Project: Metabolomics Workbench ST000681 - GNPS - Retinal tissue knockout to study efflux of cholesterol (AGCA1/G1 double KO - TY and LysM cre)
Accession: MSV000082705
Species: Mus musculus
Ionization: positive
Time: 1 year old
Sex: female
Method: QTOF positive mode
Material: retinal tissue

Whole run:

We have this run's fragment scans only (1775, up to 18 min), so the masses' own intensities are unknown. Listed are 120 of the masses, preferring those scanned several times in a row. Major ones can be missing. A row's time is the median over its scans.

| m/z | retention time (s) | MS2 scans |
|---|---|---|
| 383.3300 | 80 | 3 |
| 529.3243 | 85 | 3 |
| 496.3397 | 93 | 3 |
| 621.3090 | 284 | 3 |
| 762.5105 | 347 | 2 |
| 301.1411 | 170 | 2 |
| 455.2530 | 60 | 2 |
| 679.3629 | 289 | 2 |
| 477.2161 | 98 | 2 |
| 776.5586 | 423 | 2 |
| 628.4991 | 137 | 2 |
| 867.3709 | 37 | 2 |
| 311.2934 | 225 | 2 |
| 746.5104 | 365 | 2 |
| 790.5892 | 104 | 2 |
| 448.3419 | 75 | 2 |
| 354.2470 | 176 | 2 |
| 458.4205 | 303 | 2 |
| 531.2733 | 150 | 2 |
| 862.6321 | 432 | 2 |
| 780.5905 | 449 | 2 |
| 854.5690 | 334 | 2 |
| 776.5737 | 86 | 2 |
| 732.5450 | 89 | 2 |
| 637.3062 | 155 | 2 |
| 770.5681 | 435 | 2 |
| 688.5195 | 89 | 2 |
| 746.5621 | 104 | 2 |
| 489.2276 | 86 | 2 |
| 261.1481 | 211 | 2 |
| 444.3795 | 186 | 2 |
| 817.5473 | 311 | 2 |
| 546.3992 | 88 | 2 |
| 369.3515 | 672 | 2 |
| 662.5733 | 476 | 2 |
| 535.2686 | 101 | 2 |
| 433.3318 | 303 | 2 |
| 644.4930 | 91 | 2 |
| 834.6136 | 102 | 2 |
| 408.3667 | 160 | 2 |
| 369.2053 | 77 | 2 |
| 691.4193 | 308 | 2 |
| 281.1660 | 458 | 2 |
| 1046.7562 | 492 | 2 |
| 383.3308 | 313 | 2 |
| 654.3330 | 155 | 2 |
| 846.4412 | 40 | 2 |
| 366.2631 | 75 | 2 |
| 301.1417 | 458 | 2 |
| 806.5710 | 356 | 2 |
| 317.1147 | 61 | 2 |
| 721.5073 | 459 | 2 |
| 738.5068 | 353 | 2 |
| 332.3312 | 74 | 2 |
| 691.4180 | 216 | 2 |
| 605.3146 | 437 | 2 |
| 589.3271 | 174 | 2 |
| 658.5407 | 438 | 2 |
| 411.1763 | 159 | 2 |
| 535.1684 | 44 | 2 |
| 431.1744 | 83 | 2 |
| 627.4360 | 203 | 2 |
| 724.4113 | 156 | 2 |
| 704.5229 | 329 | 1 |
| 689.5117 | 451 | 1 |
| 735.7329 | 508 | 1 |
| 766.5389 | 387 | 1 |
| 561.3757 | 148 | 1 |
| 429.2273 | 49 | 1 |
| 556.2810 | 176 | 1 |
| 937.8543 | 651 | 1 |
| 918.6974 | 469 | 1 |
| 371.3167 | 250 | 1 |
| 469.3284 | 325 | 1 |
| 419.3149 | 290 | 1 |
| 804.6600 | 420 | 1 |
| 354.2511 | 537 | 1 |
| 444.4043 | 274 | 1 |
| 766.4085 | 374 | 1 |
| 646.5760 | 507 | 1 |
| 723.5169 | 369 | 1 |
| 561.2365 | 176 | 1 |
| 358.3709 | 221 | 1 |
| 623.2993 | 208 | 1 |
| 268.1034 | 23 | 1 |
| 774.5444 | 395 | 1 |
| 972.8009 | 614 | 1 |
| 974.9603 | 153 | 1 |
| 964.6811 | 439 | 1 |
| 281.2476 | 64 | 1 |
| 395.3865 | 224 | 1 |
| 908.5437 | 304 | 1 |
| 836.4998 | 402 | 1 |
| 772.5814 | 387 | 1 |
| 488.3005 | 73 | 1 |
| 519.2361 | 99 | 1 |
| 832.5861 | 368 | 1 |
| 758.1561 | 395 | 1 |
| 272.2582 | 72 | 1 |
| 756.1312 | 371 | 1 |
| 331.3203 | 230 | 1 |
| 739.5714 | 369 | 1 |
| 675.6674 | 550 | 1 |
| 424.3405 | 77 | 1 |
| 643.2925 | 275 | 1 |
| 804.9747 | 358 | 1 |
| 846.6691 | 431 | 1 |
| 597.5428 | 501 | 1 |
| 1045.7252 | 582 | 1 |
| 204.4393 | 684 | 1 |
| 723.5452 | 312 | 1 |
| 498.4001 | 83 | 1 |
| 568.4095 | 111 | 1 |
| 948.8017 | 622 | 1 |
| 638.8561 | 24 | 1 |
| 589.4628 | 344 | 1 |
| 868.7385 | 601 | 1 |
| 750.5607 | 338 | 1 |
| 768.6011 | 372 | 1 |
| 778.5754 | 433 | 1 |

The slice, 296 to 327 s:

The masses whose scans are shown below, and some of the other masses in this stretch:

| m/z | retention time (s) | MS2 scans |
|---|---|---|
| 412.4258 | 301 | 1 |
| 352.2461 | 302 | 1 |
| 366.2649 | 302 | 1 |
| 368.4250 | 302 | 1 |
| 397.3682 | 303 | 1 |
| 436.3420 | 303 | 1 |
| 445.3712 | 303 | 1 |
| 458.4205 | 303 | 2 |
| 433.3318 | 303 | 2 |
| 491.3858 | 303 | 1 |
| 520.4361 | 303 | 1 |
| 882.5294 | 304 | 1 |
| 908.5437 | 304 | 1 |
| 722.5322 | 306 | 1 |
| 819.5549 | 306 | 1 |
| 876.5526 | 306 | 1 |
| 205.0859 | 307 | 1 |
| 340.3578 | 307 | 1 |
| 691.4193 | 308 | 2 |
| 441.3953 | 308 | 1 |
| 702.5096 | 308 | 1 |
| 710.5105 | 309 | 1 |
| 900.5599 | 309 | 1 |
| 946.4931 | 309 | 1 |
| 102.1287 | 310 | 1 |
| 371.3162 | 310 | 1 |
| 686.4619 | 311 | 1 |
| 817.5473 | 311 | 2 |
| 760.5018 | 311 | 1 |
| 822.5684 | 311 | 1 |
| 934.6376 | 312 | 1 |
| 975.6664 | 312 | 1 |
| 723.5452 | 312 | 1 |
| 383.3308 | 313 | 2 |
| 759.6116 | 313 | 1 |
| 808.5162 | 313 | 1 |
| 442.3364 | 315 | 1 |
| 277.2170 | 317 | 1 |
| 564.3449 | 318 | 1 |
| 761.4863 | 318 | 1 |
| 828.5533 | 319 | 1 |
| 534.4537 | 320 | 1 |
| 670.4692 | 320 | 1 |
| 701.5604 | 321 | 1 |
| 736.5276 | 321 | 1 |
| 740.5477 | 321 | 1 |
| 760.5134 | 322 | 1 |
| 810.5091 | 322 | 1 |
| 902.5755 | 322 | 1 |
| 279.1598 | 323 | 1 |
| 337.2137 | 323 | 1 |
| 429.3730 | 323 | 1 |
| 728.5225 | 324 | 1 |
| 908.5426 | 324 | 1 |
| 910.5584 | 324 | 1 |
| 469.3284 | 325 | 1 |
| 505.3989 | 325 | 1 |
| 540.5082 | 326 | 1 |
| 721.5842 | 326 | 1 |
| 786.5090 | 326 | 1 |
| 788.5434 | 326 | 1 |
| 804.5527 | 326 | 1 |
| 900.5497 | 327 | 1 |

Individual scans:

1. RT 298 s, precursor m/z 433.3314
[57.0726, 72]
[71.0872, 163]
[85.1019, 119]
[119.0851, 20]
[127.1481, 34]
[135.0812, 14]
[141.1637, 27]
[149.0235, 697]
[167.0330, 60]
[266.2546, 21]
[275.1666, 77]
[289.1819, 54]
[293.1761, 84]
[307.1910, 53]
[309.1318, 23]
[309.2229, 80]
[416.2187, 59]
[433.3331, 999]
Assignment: The ion is C27H45O4+. Class: Benzene and substituted derivatives.
Peaks: 433.3331 C27H45O4+ precursor | 307.1910 C18H27O4+ | 293.1761 C17H25O4+ | 289.1819 C18H25O3+ | 275.1666 C17H23O3+ | 149.0235 C8H5O3+ | 127.1481 C9H19+ | 85.1019 C6H13+

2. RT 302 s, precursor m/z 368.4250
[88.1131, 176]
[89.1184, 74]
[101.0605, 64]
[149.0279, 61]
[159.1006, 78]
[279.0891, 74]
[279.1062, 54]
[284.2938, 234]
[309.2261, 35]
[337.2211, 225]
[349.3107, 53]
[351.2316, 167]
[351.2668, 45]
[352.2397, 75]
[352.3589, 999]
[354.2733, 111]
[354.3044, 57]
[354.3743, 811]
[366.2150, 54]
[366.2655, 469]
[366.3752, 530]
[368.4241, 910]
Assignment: Tentative composition C25H54N+. Much of the strong signal is not assigned to this ion.

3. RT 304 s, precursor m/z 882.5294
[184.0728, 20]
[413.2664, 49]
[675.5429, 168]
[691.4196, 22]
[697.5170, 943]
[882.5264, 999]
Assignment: Fragments are those of a phosphatidylserine. Mass fits PS 44:11, C50H76NO10P, as [M+H]+. Only the total of carbons and double bonds is known.
Peaks: 882.5264 C50H77NO10P+ precursor | 413.2664 C19H42O7P+

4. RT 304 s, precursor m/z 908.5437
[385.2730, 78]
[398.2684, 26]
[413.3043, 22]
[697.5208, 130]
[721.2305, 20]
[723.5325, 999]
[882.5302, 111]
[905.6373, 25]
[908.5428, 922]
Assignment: [M+H]+ of PS 46:12, C52H78NO10P (rule-based lipid annotation). Only the total of carbons and double bonds is known.
Peaks: 908.5428 C52H79NO10P+ precursor | 882.5302 C50H77NO10P+

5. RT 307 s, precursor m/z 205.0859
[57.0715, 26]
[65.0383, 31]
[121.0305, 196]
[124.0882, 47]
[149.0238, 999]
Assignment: [M+H-H2O]+ of C12H14O4; probably Monobutyl phthalate, CCCCOC(=O)c1ccccc1C(=O)O or a near isomer. Class: Benzene and substituted derivatives.
Peaks: 149.0238 C8H5O3+
Ranked candidates for C12H14O4 [M+H-H2O]+: Monobutyl phthalate, CCCCOC(=O)c1ccccc1C(=O)O 0.41 | other 0.59

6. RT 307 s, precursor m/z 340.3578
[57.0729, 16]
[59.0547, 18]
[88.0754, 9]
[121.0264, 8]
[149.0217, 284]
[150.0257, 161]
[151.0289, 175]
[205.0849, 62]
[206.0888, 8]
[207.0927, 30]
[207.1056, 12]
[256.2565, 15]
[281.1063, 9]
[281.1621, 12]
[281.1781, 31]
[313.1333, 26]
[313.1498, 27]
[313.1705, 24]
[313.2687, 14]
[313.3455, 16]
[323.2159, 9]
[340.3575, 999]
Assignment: Tentative composition C22H46NO+. This spectrum alone may not be enough to confirm it.

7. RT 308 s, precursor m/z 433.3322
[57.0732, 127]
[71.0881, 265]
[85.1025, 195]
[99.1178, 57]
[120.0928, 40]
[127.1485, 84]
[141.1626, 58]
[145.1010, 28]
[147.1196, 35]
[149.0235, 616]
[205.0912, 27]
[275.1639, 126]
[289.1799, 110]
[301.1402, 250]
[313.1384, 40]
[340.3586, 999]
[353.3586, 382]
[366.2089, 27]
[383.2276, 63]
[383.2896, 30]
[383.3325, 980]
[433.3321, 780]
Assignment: Tentative composition C27H45O4+.

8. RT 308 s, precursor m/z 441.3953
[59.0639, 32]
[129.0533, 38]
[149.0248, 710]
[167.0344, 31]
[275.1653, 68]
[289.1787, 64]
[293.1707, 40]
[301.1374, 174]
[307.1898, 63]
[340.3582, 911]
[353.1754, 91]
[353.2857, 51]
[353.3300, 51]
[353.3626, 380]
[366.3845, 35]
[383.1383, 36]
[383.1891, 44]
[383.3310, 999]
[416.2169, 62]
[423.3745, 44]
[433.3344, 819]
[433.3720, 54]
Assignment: Tentative composition C27H53O4+. Another ion of the same compound would help confirm this. Much of the strong signal is not assigned to this ion.

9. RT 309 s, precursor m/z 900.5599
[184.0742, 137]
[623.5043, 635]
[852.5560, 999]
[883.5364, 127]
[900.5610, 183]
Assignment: PI 38:6, C47H79O13P, [M+NH4]+; phosphatidylinositol by its class-specific fragments.
Peaks: 900.5610 C47H83NO13P+ precursor | 883.5364 C47H80O13P+

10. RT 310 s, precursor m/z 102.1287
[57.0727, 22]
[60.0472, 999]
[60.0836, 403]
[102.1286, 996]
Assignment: Tentative composition C6H16N+. Much of the strong signal is not assigned to this ion.

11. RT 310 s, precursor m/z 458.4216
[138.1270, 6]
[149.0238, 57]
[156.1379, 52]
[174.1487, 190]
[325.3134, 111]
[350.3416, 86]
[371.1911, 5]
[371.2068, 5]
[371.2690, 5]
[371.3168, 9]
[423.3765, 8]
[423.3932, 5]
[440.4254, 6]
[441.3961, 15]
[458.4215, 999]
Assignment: Tentative composition C27H56NO4+.

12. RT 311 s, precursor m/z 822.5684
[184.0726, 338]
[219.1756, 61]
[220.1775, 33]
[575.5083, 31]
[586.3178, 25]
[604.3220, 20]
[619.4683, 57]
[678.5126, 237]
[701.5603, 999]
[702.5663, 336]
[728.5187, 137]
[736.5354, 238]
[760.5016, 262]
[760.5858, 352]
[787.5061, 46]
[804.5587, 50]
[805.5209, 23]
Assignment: Tentative composition C46H81NO9P+.

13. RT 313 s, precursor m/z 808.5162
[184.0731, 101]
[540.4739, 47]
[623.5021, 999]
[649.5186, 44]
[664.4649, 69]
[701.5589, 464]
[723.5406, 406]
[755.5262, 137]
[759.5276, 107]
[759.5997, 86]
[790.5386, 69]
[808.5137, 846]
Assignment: Lipid: PS 38:6 (C44H74NO10P, [M+H]+).
Peaks: 808.5137 C44H75NO10P+ precursor | 701.5589 C43H75NO6+• | 649.5186 C43H69O4+

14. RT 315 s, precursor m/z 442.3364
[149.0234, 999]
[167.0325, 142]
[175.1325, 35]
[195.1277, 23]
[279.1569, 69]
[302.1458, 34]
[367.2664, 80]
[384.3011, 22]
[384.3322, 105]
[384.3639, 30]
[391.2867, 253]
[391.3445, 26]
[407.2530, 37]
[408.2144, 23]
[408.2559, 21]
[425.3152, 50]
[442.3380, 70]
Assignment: Formula candidates: C25H48NO3S+, score 0.10.

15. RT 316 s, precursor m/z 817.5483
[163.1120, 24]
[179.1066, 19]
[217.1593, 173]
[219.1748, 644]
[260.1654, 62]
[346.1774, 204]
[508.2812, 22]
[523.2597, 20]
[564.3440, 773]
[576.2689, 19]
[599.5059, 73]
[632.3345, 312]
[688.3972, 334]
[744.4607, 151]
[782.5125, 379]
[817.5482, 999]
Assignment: Likely formula C48H69N3O7 ([M+NH4]+, ion C48H73N4O7+). Class: Benzene and substituted derivatives.
Peaks: 817.5482 C48H73N4O7+ precursor | 782.5125 C48H68N3O6+ | 744.4607 C44H62N3O7+ | 688.3972 C40H54N3O7+ | 632.3345 C36H46N3O7+ | 564.3440 C33H46N3O5+ | 346.1774 C18H24N3O4+ | 260.1654 C16H22NO2+ | 219.1748 C15H23O+ | 217.1593 C15H21O+
Ranked candidates for C48H69N3O7 [M+NH4]+: CC(C)(C)c1cc(Cn2c(=O)n(Cc3cc(C(C)(C)C)c(O)c(C(C)(C)C)c3)c(=O)n(C(O)c3cc(C(C)(C)C)c(O)c(C(C)(C)C)c3)c2=O)cc(C(C)(C)C)c1O (in silico) 0.12 | CC(C)(C)c1cc(Cn2c(=O)n(Cc3cc(C(C)(C)C)c(O)c(C(C)(C)C)c3)c(=O)n(Cc3cc(C(C)(C)C)c(O)c(C(C)(C)CO)c3)c2=O)cc(C(C)(C)C)c1O (in silico) 0.04 | other 0.84

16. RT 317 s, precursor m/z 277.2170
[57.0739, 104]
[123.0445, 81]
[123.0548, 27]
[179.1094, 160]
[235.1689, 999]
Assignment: Likely formula C18H28O2 ([M+H]+, ion C18H29O2+).
Peaks: 235.1689 C15H23O2+ | 123.0445 C7H7O2+

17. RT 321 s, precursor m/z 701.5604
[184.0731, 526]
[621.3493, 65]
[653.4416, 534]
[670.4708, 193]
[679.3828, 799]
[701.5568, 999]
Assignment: SM 34:2;O2, C39H77N2O6P, [M+H]+; sphingomyelin by its class-specific fragments.
Peaks: 701.5568 C39H78N2O6P+ precursor | 184.0731 C5H15NO4P+

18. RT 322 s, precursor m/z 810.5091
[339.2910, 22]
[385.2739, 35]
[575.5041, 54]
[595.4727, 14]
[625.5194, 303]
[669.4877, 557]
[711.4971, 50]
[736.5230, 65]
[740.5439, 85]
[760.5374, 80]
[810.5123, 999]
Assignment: PE 42:11, C47H72NO8P, [M+H]+; phosphatidylethanolamine by its class-specific fragments.
Peaks: 810.5123 C47H73NO8P+ precursor | 736.5230 C46H73O5P+• | 711.4971 C47H67O5+ | 625.5194 C41H69O4+ | 575.5041 C37H67O4+

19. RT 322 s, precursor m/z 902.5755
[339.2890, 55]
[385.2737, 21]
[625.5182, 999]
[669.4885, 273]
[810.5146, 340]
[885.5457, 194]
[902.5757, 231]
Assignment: The ion is C47H85NO13P+. Class: Glycerophospholipids.
Peaks: 902.5757 C47H85NO13P+ precursor | 885.5457 C47H82O13P+ | 810.5146 C40H77NO13P+ | 669.4885 C38H70O7P+ | 339.2890 C21H39O3+

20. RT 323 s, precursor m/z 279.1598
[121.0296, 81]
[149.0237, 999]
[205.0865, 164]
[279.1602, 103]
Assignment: The ion is C16H23O4+. Class: Benzene and substituted derivatives. May be an in-source fragment.
Peaks: 279.1602 C16H23O4+ precursor | 205.0865 C12H13O3+ | 149.0237 C8H5O3+ | 121.0296 C7H5O2+

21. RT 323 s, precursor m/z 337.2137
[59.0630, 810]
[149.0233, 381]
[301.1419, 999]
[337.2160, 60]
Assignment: Reads as metal adduct ion.

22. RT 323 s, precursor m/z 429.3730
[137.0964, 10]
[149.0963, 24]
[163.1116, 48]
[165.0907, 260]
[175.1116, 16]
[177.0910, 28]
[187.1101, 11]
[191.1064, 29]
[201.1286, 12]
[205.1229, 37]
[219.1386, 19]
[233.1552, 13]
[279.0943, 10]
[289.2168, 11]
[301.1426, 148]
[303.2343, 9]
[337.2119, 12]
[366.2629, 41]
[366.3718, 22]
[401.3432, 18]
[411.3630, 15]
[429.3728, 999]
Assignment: The ion is C29H49O2+. Class: Prenol lipids.
Peaks: 429.3728 C29H49O2+ precursor | 411.3630 C29H47O+ | 401.3432 C27H45O2+ | 289.2168 C19H29O2+ | 233.1552 C15H21O2+ | 219.1386 C14H19O2+ | 205.1229 C13H17O2+ | 201.1286 C14H17O+ | 191.1064 C12H15O2+ | 177.0910 C11H13O2+ | 175.1116 C12H15O+ | 165.0907 C10H13O2+ | 163.1116 C11H15O+ | 149.0963 C10H13O+
Ranked candidates: Cc1c(C)c2c(c(C)c1O)C=CC(C)(CCCC(C)CCCC(C)CCCC(C)C)O2 as [M+H]+ 0.12 | Tocopherylquinone, CC1=C(C)C(=O)C(CCC(C)(O)CCCC(C)CCCC(C)CCCC(C)C)=C(C)C1=O as [M+H-H2O]+ 0.09 | Cc1c(C)c2c(c(C)c1O)CCC(C)(CCCC(C)CCCC(C)CCCC(C)(C)O)O2 as [M+H-H2O]+ 0.04 | 13-hydroxy-alpha-tocopherol, Cc1c(C)c2c(c(C)c1O)CCC(C)(CCCC(C)CCCC(C)CCCC(C)CO)O2 as [M+H-H2O]+ 0.03 | other 0.72

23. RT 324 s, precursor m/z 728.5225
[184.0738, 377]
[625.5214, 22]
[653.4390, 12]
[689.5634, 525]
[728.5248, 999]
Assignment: Lipid: PC 32:3 (C40H74NO8P, [M+H]+).
Peaks: 728.5248 C40H75NO8P+ precursor | 184.0738 C5H15NO4P+

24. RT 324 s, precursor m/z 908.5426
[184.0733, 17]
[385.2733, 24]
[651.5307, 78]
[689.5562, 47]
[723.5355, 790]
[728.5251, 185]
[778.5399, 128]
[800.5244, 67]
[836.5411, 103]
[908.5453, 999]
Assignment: Level 3: PS 46:12 | C52H78NO10P | [M+H]+.
Peaks: 908.5453 C52H79NO10P+ precursor | 800.5244 C46H75NO8P+

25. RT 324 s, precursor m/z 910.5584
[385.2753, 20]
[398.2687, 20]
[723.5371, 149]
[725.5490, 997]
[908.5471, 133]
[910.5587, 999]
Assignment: phosphatidylserine; PS 46:11; C52H80NO10P; [M+H]+.

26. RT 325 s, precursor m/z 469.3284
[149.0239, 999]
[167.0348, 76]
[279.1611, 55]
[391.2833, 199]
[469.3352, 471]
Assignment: Likely formula C28H46O4 ([M+Na]+, ion C28H46NaO4+). Another ion of the same compound would help confirm this.
Peaks: 469.3352 C28H46NaO4+ precursor | 391.2833 C22H40NaO4+ | 279.1611 C16H23O4+ | 167.0348 C8H7O4+ | 149.0239 C8H5O3+

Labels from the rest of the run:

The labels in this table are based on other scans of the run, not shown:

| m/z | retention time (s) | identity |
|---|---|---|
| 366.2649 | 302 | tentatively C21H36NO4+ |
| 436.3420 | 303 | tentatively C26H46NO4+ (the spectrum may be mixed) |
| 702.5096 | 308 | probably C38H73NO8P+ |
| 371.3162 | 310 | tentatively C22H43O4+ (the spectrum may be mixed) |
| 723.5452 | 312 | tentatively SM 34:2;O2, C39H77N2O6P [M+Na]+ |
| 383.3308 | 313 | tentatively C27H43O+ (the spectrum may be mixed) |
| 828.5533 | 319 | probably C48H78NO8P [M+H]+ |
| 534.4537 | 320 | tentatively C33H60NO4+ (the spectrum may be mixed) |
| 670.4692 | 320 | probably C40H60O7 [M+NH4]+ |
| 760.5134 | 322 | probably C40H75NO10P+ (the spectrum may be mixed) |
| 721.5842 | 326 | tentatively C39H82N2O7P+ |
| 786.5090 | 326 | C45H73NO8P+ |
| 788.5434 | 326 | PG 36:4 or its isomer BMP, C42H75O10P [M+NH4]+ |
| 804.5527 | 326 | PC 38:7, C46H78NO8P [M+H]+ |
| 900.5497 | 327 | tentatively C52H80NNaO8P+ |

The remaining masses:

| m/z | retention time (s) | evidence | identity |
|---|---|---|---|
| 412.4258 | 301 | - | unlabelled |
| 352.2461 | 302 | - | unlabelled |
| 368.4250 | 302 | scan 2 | tentatively C25H54N+ (the spectrum may be mixed) |
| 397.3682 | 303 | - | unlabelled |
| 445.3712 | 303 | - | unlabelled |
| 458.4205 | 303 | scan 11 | tentatively C27H56NO4+ |
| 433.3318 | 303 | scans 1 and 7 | C27H45O4+ |
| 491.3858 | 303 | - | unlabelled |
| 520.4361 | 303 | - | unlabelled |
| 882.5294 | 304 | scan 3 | PS 44:11, C50H76NO10P [M+H]+ |
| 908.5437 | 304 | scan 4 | PS 46:12, C52H78NO10P [M+H]+ |
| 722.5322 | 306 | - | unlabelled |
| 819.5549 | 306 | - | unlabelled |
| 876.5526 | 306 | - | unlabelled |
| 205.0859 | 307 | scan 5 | likely Monobutyl phthalate or an isomer, C12H14O4 [M+H-H2O]+, usually a lab contaminant |
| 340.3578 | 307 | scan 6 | tentatively C22H46NO+ |
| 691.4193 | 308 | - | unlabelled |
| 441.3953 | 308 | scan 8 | tentatively C27H53O4+ (the spectrum may be mixed) |
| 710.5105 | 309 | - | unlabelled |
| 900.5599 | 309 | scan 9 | PI 38:6, C47H79O13P [M+NH4]+ |
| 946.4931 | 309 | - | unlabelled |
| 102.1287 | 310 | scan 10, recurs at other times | tentatively C6H16N+ (the spectrum may be mixed) (perhaps background, or a peak's tail) |
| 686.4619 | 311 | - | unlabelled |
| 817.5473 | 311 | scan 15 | probably C48H69N3O7 [M+NH4]+ |
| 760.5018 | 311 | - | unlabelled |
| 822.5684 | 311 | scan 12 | tentatively C46H81NO9P+ |
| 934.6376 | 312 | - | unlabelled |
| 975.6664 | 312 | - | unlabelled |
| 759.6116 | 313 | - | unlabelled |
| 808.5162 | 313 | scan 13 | PS 38:6, C44H74NO10P [M+H]+ |
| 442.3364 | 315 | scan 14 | unlabelled |
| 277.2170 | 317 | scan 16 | probably C18H28O2 [M+H]+ |
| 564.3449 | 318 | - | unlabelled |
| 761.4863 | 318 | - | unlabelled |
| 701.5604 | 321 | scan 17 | SM 34:2;O2, C39H77N2O6P [M+H]+ |
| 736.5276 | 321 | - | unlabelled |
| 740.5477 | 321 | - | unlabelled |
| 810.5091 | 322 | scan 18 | PE 42:11, C47H72NO8P [M+H]+ |
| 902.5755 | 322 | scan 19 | C47H85NO13P+ |
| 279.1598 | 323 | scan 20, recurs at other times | C16H23O4+ (perhaps background, or a peak's tail) |
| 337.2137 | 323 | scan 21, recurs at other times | probably a metal adduct ion (perhaps background, or a peak's tail) |
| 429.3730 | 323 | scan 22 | C29H49O2+ |
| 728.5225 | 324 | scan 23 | PC 32:3, C40H74NO8P [M+H]+ |
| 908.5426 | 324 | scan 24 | PS 46:12, C52H78NO10P [M+H]+ |
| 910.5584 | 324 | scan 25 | PS 46:11, C52H80NO10P [M+H]+ |
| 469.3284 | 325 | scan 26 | probably C28H46O4 [M+Na]+ |
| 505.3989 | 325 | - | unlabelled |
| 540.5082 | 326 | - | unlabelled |